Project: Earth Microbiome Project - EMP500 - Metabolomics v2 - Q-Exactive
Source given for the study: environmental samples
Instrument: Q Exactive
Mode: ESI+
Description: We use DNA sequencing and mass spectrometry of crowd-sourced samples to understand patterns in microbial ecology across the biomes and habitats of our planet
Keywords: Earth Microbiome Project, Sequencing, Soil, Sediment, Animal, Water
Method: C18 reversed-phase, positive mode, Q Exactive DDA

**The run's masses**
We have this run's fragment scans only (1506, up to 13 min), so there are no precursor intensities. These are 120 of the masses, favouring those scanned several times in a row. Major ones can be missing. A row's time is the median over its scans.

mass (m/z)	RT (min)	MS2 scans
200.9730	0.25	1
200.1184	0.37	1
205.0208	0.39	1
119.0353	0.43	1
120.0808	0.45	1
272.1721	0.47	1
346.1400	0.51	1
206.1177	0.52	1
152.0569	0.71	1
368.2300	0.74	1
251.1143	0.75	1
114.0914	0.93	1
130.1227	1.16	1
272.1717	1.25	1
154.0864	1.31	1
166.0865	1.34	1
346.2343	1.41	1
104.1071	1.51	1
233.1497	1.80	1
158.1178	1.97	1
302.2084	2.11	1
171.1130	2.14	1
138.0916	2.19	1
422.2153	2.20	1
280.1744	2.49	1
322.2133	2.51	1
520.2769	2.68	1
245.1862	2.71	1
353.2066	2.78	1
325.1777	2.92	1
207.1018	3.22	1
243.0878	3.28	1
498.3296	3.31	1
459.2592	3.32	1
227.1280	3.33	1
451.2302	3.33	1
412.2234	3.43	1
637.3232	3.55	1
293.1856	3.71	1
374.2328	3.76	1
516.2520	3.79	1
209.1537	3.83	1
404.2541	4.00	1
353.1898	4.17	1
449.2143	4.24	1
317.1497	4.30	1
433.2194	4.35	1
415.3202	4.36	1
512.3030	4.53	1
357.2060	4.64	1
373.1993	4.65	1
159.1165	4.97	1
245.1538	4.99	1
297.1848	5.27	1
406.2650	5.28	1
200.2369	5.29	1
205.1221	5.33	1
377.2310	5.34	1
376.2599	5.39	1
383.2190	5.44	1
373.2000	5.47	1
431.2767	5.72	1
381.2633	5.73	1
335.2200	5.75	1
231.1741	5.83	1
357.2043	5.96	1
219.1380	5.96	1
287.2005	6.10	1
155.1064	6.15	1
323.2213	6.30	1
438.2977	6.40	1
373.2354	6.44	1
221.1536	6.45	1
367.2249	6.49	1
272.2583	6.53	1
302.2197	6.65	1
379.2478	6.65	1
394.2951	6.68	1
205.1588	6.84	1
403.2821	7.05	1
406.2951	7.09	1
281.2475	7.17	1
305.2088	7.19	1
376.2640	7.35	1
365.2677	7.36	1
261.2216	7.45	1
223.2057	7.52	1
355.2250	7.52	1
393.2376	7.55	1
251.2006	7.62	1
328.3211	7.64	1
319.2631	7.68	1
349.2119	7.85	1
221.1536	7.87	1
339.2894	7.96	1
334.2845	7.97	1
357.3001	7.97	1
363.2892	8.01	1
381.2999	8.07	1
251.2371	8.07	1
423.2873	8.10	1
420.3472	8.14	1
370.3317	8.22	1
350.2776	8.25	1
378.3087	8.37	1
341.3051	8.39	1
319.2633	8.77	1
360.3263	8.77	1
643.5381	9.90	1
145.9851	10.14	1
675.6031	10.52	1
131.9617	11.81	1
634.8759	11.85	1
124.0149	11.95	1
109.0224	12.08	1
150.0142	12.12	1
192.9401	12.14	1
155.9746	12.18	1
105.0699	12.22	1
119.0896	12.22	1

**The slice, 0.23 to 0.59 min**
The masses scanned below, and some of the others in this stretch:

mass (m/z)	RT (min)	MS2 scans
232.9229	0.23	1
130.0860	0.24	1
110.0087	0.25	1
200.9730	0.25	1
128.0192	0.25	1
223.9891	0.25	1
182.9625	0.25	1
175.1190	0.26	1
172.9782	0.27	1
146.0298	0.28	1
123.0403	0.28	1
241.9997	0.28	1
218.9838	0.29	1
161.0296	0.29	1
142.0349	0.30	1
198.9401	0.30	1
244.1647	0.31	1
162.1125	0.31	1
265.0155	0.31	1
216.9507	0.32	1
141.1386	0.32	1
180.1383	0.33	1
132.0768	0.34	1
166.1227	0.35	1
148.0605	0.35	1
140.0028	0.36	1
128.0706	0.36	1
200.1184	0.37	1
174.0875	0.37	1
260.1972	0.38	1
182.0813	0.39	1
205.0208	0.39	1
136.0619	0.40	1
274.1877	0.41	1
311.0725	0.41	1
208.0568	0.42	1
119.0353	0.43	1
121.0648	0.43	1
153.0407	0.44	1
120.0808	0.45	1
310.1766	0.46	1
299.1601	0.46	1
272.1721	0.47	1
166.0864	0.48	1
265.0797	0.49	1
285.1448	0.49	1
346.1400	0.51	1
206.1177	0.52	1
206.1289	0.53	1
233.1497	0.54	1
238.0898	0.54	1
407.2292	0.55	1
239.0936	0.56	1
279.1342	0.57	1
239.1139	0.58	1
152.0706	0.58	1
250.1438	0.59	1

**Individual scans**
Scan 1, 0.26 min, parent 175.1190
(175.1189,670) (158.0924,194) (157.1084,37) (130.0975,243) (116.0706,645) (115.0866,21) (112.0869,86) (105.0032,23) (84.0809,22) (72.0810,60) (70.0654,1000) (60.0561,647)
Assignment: [M+H]+, C6H14N4O2, NC(CCCNC(=N)N)C(=O)O, Arginine [level 2].
Annotated peaks:
  m/z 70.0654 C4H8N+
  m/z 72.0810 C4H10N+
  m/z 112.0869 C5H10N3+
  m/z 115.0866 C5H11N2O+
  m/z 116.0706 C5H10NO2+ from *CCCC(N)C(=O)O
  m/z 130.0975 C5H12N3O+
  m/z 157.1084 C6H13N4O+
  m/z 158.0924 C6H12N3O2+
  m/z 175.1189 C6H15N4O2+ (precursor)

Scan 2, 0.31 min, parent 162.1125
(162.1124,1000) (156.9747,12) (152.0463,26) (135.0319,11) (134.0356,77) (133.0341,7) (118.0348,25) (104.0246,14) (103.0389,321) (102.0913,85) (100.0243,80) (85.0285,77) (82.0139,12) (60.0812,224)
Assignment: The ion is C7H16NO3+.
Annotated peaks:
  m/z 60.0812 C3H10N+
  m/z 85.0285 C4H5O2+
  m/z 102.0913 C5H12NO+
  m/z 103.0389 C4H7O3+
  m/z 162.1124 C7H16NO3+ (precursor)

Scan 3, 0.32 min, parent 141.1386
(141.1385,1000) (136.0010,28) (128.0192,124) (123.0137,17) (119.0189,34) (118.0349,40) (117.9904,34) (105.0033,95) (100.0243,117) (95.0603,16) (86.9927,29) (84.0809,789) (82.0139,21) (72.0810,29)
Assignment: Tentative composition C8H17N2+.
Annotated peaks:
  m/z 84.0809 C5H10N+
  m/z 141.1385 C8H17N2+ (precursor)

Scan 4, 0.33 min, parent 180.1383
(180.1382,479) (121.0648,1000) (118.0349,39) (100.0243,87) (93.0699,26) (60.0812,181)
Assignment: [M]+ of C11H18NO, probably Candicine, C[N+](C)(C)CCc1ccc(O)cc1.
Annotated peaks:
  m/z 60.0812 C3H10N+ protonated trimethylamine
  m/z 121.0648 C8H9O+ from *CCc1ccc(O)cc1
  m/z 180.1382 C11H18NO+ (precursor)
Chance of each structure for C11H18NO [M]+:
  0.88 Candicine, C[N+](C)(C)CCc1ccc(O)cc1
  0.12 something else

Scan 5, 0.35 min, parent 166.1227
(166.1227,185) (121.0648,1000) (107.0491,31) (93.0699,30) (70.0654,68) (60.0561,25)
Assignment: The ion is C10H16NO+.
Annotated peaks:
  m/z 70.0654 C4H8N+
  m/z 121.0648 C8H9O+
  m/z 166.1227 C10H16NO+ (precursor)

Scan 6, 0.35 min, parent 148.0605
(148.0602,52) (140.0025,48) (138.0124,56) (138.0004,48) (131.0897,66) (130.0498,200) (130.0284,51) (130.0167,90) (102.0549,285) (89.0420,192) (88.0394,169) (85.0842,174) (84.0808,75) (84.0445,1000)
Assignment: [M+H]+ of C5H9NO4: glutamic acid, NC(CCC(=O)O)C(=O)O. A better scan would help confirm this.
Annotated peaks:
  m/z 84.0445 C4H6NO+
  m/z 88.0394 C3H6NO2+
  m/z 102.0549 C4H8NO2+
  m/z 130.0498 C5H8NO3+
  m/z 148.0602 C5H10NO4+ (precursor)
Chance of each structure for C5H9NO4 [M+H]+:
  0.90 glutamic acid, NC(CCC(=O)O)C(=O)O
  0.10 something else

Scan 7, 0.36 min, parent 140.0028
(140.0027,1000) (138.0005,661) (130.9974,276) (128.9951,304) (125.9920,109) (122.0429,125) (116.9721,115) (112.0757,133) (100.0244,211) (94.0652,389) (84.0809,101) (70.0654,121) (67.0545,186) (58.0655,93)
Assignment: No formula scored well. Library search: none.

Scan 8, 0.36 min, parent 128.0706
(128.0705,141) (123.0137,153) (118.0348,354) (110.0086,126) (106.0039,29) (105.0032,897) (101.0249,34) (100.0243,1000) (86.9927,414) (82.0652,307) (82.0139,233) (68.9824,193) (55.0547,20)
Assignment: Tentative composition C6H10NO2+. Much of the strong signal is not assigned to this ion.

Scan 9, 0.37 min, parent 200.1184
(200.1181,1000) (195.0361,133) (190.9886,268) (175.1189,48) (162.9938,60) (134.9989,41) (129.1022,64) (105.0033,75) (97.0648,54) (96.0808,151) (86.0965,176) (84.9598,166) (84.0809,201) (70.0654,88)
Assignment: Tentative composition C12H14N3+.

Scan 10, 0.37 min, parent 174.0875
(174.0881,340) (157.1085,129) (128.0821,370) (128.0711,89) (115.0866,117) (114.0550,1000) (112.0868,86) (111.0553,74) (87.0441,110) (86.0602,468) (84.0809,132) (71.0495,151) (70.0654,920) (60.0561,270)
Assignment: C6H12N3O3+; most likely C6H11N3O3 as [M+H]+. No structure assigned.
Annotated peaks:
  m/z 70.0654 C4H8N+
  m/z 71.0495 C4H7O+
  m/z 84.0809 C5H10N+
  m/z 86.0602 C4H8NO+
  m/z 87.0441 C4H7O2+
  m/z 111.0553 C5H7N2O+
  m/z 112.0868 C5H10N3+
  m/z 114.0550 C5H8NO2+
  m/z 115.0866 C5H11N2O+
  m/z 128.0821 C5H10N3O+
  m/z 174.0881 C6H12N3O3+ (precursor)
Chance of each structure for C6H11N3O3 [M+H]+:
  0.53 2-oxoarginine, N=C(N)NCCCC(=O)C(=O)O
  0.47 something else

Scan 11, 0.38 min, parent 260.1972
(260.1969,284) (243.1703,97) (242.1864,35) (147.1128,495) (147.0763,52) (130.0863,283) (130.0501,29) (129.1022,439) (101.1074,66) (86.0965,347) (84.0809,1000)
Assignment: [M+H]+ of C12H25N3O3; a weak lead is H-Lys-Leu-OH, CC(C)CC(NC(=O)C(N)CCCCN)C(=O)O or something close to it. Likely class: Carboxylic acids and derivatives.
Annotated peaks:
  m/z 84.0809 C5H10N+
  m/z 86.0965 C5H12N+
  m/z 101.1074 C5H13N2+
  m/z 129.1022 C6H13N2O+
  m/z 130.0863 C6H12NO2+
  m/z 147.0763 C5H11N2O3+
  m/z 147.1128 C6H15N2O2+
  m/z 243.1703 C12H23N2O3+
  m/z 260.1969 C12H26N3O3+ (precursor)

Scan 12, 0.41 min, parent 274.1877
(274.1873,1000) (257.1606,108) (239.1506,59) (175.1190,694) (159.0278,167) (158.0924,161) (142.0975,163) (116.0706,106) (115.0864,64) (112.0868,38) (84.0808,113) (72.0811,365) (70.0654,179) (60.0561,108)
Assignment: C11H24N5O3+; most likely C11H23N5O3 as [M+H]+. No structure assigned.
Annotated peaks:
  m/z 70.0654 C4H8N+
  m/z 72.0811 C4H10N+
  m/z 84.0808 C5H10N+
  m/z 112.0868 C5H10N3+
  m/z 115.0864 C5H11N2O+
  m/z 116.0706 C5H10NO2+
  m/z 142.0975 C6H12N3O+
  m/z 158.0924 C6H12N3O2+
  m/z 175.1190 C6H15N4O2+
  m/z 239.1506 C11H19N4O2+
  m/z 257.1606 C11H21N4O3+
  m/z 274.1873 C11H24N5O3+ (precursor)

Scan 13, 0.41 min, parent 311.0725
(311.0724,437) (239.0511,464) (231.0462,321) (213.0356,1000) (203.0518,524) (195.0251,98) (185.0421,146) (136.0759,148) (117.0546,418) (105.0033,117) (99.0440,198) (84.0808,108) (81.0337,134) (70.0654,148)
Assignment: Best formula C9H14N2O10 as [M+H]+; not identified further.
Annotated peaks:
  m/z 70.0654 C4H8N+
  m/z 81.0337 C5H5O+
  m/z 84.0808 C5H10N+
  m/z 99.0440 C5H7O2+
  m/z 117.0546 C5H9O3+
  m/z 136.0759 C8H10NO+
  m/z 195.0251 C4H7N2O7+
  m/z 203.0518 C3H11N2O8+
  m/z 213.0356 C4H9N2O8+
  m/z 231.0462 C4H11N2O9+
  m/z 239.0511 C6H11N2O8+
  m/z 311.0724 C9H15N2O10+ (precursor)

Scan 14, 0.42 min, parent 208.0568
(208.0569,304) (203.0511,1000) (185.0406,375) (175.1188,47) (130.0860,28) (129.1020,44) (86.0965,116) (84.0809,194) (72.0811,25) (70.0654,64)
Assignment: By mass alone: 84.0809 C5H10N+, 70.0654 C4H8N+. No formula scored well. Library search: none.

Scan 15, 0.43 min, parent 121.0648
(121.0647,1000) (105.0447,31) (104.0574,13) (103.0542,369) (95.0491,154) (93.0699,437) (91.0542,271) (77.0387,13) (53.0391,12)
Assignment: The ion is C8H9O+.
Annotated peaks:
  m/z 91.0542 C7H7+
  m/z 93.0699 C7H9+
  m/z 95.0491 C6H7O+
  m/z 103.0542 C8H7+
  m/z 121.0647 C8H9O+ (precursor)

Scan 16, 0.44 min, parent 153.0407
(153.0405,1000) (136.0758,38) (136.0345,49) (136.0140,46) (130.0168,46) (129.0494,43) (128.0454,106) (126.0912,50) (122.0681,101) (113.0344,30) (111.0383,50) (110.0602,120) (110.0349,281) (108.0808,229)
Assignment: The ion is C5H5N4O2+.

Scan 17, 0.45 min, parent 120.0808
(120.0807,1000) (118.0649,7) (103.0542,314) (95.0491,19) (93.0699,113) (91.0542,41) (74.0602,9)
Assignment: The ion is C8H10N+.
Annotated peaks:
  m/z 91.0542 C7H7+
  m/z 93.0699 C7H9+
  m/z 103.0542 C8H7+
  m/z 120.0807 C8H10N+ (precursor)

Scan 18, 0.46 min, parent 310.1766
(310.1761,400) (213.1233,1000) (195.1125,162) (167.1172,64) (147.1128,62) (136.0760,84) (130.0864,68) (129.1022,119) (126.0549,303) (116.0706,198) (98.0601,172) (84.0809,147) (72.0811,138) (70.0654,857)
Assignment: Likely Pro-Pro-Pro, O=C(O)C1CCCN1C(=O)C1CCCN1C(=O)C1CCCN1 or a close isomer (C15H23N3O4, [M+H]+). Likely class: Polypeptides.
Annotated peaks:
  m/z 70.0654 C4H8N+
  m/z 72.0811 C4H10N+
  m/z 84.0809 C5H10N+
  m/z 98.0601 C5H8NO+
  m/z 116.0706 C5H10NO2+
  m/z 126.0549 C6H8NO2+
  m/z 129.1022 C6H13N2O+
  m/z 130.0864 C6H12NO2+
  m/z 136.0760 C8H10NO+
  m/z 147.1128 C6H15N2O2+
  m/z 167.1172 C9H15N2O+
  m/z 195.1125 C10H15N2O2+
  m/z 213.1233 C10H17N2O3+
  m/z 310.1761 C15H24N3O4+ (precursor)

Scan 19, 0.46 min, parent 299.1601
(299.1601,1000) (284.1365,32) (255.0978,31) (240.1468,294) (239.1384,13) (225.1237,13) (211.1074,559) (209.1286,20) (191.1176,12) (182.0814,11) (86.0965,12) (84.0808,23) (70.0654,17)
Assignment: C14H23N2O5+; most likely C14H22N2O5 as [M+H]+. No structure assigned.
Annotated peaks:
  m/z 84.0808 C5H10N+
  m/z 211.1074 C10H15N2O3+
  m/z 240.1468 C12H20N2O3+•
  m/z 255.0978 C11H15N2O5+
  m/z 299.1601 C14H23N2O5+ (precursor)

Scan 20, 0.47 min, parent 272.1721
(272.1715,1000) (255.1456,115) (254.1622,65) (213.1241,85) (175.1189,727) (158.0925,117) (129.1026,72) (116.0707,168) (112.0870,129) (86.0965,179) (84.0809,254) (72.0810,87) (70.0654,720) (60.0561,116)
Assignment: C11H22N5O3+; most likely C11H21N5O3 as [M+H]+. No structure assigned. A better scan would help confirm this.
Annotated peaks:
  m/z 70.0654 C4H8N+
  m/z 72.0810 C4H10N+
  m/z 84.0809 C5H10N+
  m/z 86.0965 C5H12N+
  m/z 112.0870 C5H10N3+
  m/z 116.0707 C5H10NO2+
  m/z 129.1026 C6H13N2O+
  m/z 158.0925 C6H12N3O2+
  m/z 175.1189 C6H15N4O2+
  m/z 213.1241 C10H17N2O3+
  m/z 254.1622 C11H20N5O2+
  m/z 255.1456 C11H19N4O3+
  m/z 272.1715 C11H22N5O3+ (precursor)
Chance of each structure for C11H21N5O3 [M+H]+:
  0.32 NC(N)=NCCCC(N)C(=O)N1CCCC1C(=O)O
  0.05 Prolylarginine, N=C(N)NCCCC(NC(=O)C1CCCN1)C(=O)O
  0.63 something else

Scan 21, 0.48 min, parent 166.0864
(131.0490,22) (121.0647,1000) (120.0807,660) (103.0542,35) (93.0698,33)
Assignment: C9H12NO2+; most likely C9H11NO2 as [M+H]+. No structure assigned.
Annotated peaks:
  m/z 120.0807 C8H10N+
  m/z 121.0647 C8H9O+

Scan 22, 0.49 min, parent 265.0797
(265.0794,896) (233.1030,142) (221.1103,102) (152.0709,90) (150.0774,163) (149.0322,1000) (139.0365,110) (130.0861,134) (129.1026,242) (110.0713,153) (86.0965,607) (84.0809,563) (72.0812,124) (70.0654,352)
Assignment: Tentatively Thymidine, Cc1cn(C2CC(O)C(CO)O2)c(=O)[nH]c1=O (C10H14N2O5, [M+Na]+).
Annotated peaks:
  m/z 70.0654 C4H8N+
  m/z 72.0812 C4H10N+
  m/z 84.0809 C5H10N+
  m/z 86.0965 C5H12N+
  m/z 129.1026 C6H13N2O+
  m/z 130.0861 C6H12NO2+
  m/z 139.0365 C5H8NaO3+
  m/z 149.0322 C5H6N2NaO2+
  m/z 152.0709 C8H10NO2+
  m/z 265.0794 C10H14N2NaO5+ (precursor)
Chance of each structure for C10H14N2O5 [M+Na]+:
  0.59 Thymidine, Cc1cn(C2CC(O)C(CO)O2)c(=O)[nH]c1=O
  0.03 Cc1cn(C2OCC(O)C2CO)c(=O)nc1O
  0.38 something else

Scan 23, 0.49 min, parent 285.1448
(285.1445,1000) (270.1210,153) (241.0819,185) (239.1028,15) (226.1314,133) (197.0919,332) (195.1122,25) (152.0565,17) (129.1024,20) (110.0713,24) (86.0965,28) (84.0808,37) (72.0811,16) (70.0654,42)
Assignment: Level 2: Palythene | C13H20N2O5 | [M+H]+ | CC=CNC1=C(OC)C(=NCC(=O)O)CC(O)(CO)C1 The spectrum does not separate it from CCC=NC1=C(OC)C(=NCC(=O)O)CC(O)(CO)C1.
Annotated peaks:
  m/z 195.1122 C10H15N2O2+
  m/z 197.0919 C9H13N2O3+
  m/z 226.1314 C11H18N2O3+•
  m/z 239.1028 C11H15N2O4+
  m/z 241.0819 C10H13N2O5+
  m/z 270.1210 C12H18N2O5+•
  m/z 285.1445 C13H21N2O5+ (precursor)

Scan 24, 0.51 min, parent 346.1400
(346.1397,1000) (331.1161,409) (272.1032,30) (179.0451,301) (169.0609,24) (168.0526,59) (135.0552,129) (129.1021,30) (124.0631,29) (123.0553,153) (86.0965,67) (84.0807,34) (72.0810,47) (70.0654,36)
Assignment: C17H20N3O5+; most likely C17H19N3O5 as [M+H]+. No structure assigned. A better scan would help confirm this.
Annotated peaks:
  m/z 70.0654 C4H8N+
  m/z 72.0810 C4H10N+
  m/z 84.0807 C5H10N+
  m/z 86.0965 C5H12N+
  m/z 123.0553 C6H7N2O+
  m/z 129.1021 C6H13N2O+
  m/z 135.0552 C7H7N2O+
  m/z 168.0526 C7H8N2O3+•
  m/z 169.0609 C7H9N2O3+
  m/z 179.0451 C8H7N2O3+
  m/z 272.1032 C14H14N3O3+
  m/z 331.1161 C16H17N3O5+•
  m/z 346.1397 C17H20N3O5+ (precursor)

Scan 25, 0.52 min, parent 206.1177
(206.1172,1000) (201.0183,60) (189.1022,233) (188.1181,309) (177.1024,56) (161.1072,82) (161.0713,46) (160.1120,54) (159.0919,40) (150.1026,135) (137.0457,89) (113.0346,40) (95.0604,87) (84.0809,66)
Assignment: Tentative composition C12H16NO2+.

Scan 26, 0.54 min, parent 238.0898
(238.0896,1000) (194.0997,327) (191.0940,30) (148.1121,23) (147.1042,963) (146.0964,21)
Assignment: Formula C12H15NO2S ([M+H]+), rings plus double bonds: 6. No structure assigned.
Annotated peaks:
  m/z 147.1042 C10H13N+•
  m/z 194.0997 C11H16NS+
  m/z 238.0896 C12H16NO2S+ (precursor)

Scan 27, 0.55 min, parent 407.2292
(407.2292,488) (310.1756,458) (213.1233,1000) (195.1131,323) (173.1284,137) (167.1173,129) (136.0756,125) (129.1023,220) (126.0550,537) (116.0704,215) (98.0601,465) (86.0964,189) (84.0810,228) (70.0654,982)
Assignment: C20H31N4O5+; most likely C20H30N4O5 as [M+H]+. No structure assigned.
Annotated peaks:
  m/z 70.0654 C4H8N+
  m/z 84.0810 C5H10N+
  m/z 86.0964 C5H12N+
  m/z 98.0601 C5H8NO+
  m/z 116.0704 C5H10NO2+
  m/z 126.0550 C6H8NO2+
  m/z 129.1023 C6H13N2O+
  m/z 136.0756 C8H10NO+
  m/z 167.1173 C9H15N2O+
  m/z 173.1284 C8H17N2O2+
  m/z 195.1131 C10H15N2O2+
  m/z 213.1233 C10H17N2O3+
  m/z 310.1756 C15H24N3O4+
  m/z 407.2292 C20H31N4O5+ (precursor)
Chance of each structure for C20H30N4O5 [M+H]+:
  0.22 O=C(O)C1CCCN1C(=O)C1CCCN1C(=O)C1CCCN1C(=O)C1CCCN1 (in silico)
  0.78 something else

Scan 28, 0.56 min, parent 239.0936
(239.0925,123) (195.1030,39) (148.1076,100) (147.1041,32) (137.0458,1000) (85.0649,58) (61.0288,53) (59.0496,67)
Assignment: By mass alone: 148.1076 C5H14N3O2+, 85.0649 C5H9O+, 61.0288 C2H5O2+, 59.0496 C3H7O+. Formula candidates: C10H12FN4O2+ 0.25. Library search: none.

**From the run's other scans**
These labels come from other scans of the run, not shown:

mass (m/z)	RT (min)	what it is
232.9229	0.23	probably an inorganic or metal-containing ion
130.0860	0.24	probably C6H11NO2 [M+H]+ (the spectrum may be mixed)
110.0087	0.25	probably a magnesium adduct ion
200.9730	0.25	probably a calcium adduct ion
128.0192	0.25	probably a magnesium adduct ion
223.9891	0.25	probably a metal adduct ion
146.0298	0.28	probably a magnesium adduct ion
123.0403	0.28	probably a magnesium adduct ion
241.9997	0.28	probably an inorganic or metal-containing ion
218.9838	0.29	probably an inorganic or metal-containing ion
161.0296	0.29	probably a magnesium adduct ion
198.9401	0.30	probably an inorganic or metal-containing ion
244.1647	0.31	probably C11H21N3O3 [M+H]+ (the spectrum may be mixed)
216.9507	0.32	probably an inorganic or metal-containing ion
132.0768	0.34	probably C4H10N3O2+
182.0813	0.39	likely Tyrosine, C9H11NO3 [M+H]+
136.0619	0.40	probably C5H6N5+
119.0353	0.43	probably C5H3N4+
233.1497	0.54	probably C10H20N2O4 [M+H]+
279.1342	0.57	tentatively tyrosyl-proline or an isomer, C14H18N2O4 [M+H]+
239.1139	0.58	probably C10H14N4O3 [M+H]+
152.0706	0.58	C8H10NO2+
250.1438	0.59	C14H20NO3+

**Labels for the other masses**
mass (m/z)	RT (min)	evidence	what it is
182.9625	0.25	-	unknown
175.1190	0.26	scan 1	putatively Arginine, C6H14N4O2 [M+H]+
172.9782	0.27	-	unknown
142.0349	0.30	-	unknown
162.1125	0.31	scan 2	C7H16NO3+
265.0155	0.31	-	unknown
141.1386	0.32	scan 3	tentatively C8H17N2+
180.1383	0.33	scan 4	likely Candicine, C11H18NO [M]+
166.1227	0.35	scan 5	C10H16NO+
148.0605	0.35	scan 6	likely glutamic acid, C5H9NO4 [M+H]+
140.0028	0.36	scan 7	unknown
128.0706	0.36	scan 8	tentatively C6H10NO2+ (the spectrum may be mixed)
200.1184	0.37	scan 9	tentatively C12H14N3+
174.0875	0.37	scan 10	probably C6H11N3O3 [M+H]+
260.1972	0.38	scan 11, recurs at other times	tentatively H-Lys-Leu-OH or an isomer, C12H25N3O3 [M+H]+ (perhaps background, or a peak's tail)
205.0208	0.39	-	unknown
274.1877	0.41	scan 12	probably C11H23N5O3 [M+H]+
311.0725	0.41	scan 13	probably C9H14N2O10 [M+H]+
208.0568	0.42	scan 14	unknown
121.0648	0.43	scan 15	C8H9O+
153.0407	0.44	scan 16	probably C5H5N4O2+
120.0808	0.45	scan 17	C8H10N+
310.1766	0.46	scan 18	likely Pro-Pro-Pro or an isomer, C15H23N3O4 [M+H]+
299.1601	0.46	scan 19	probably C14H22N2O5 [M+H]+
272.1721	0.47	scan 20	probably C11H21N5O3 [M+H]+
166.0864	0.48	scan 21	probably C9H11NO2 [M+H]+
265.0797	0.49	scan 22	tentatively Thymidine, C10H14N2O5 [M+Na]+
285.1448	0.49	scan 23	putatively Palythene or an isomer, C13H20N2O5 [M+H]+
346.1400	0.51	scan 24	probably C17H19N3O5 [M+H]+
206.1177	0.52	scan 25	tentatively C12H16NO2+
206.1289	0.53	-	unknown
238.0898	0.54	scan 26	probably C12H15NO2S [M+H]+
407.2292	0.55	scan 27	probably C20H30N4O5 [M+H]+
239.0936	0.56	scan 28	unknown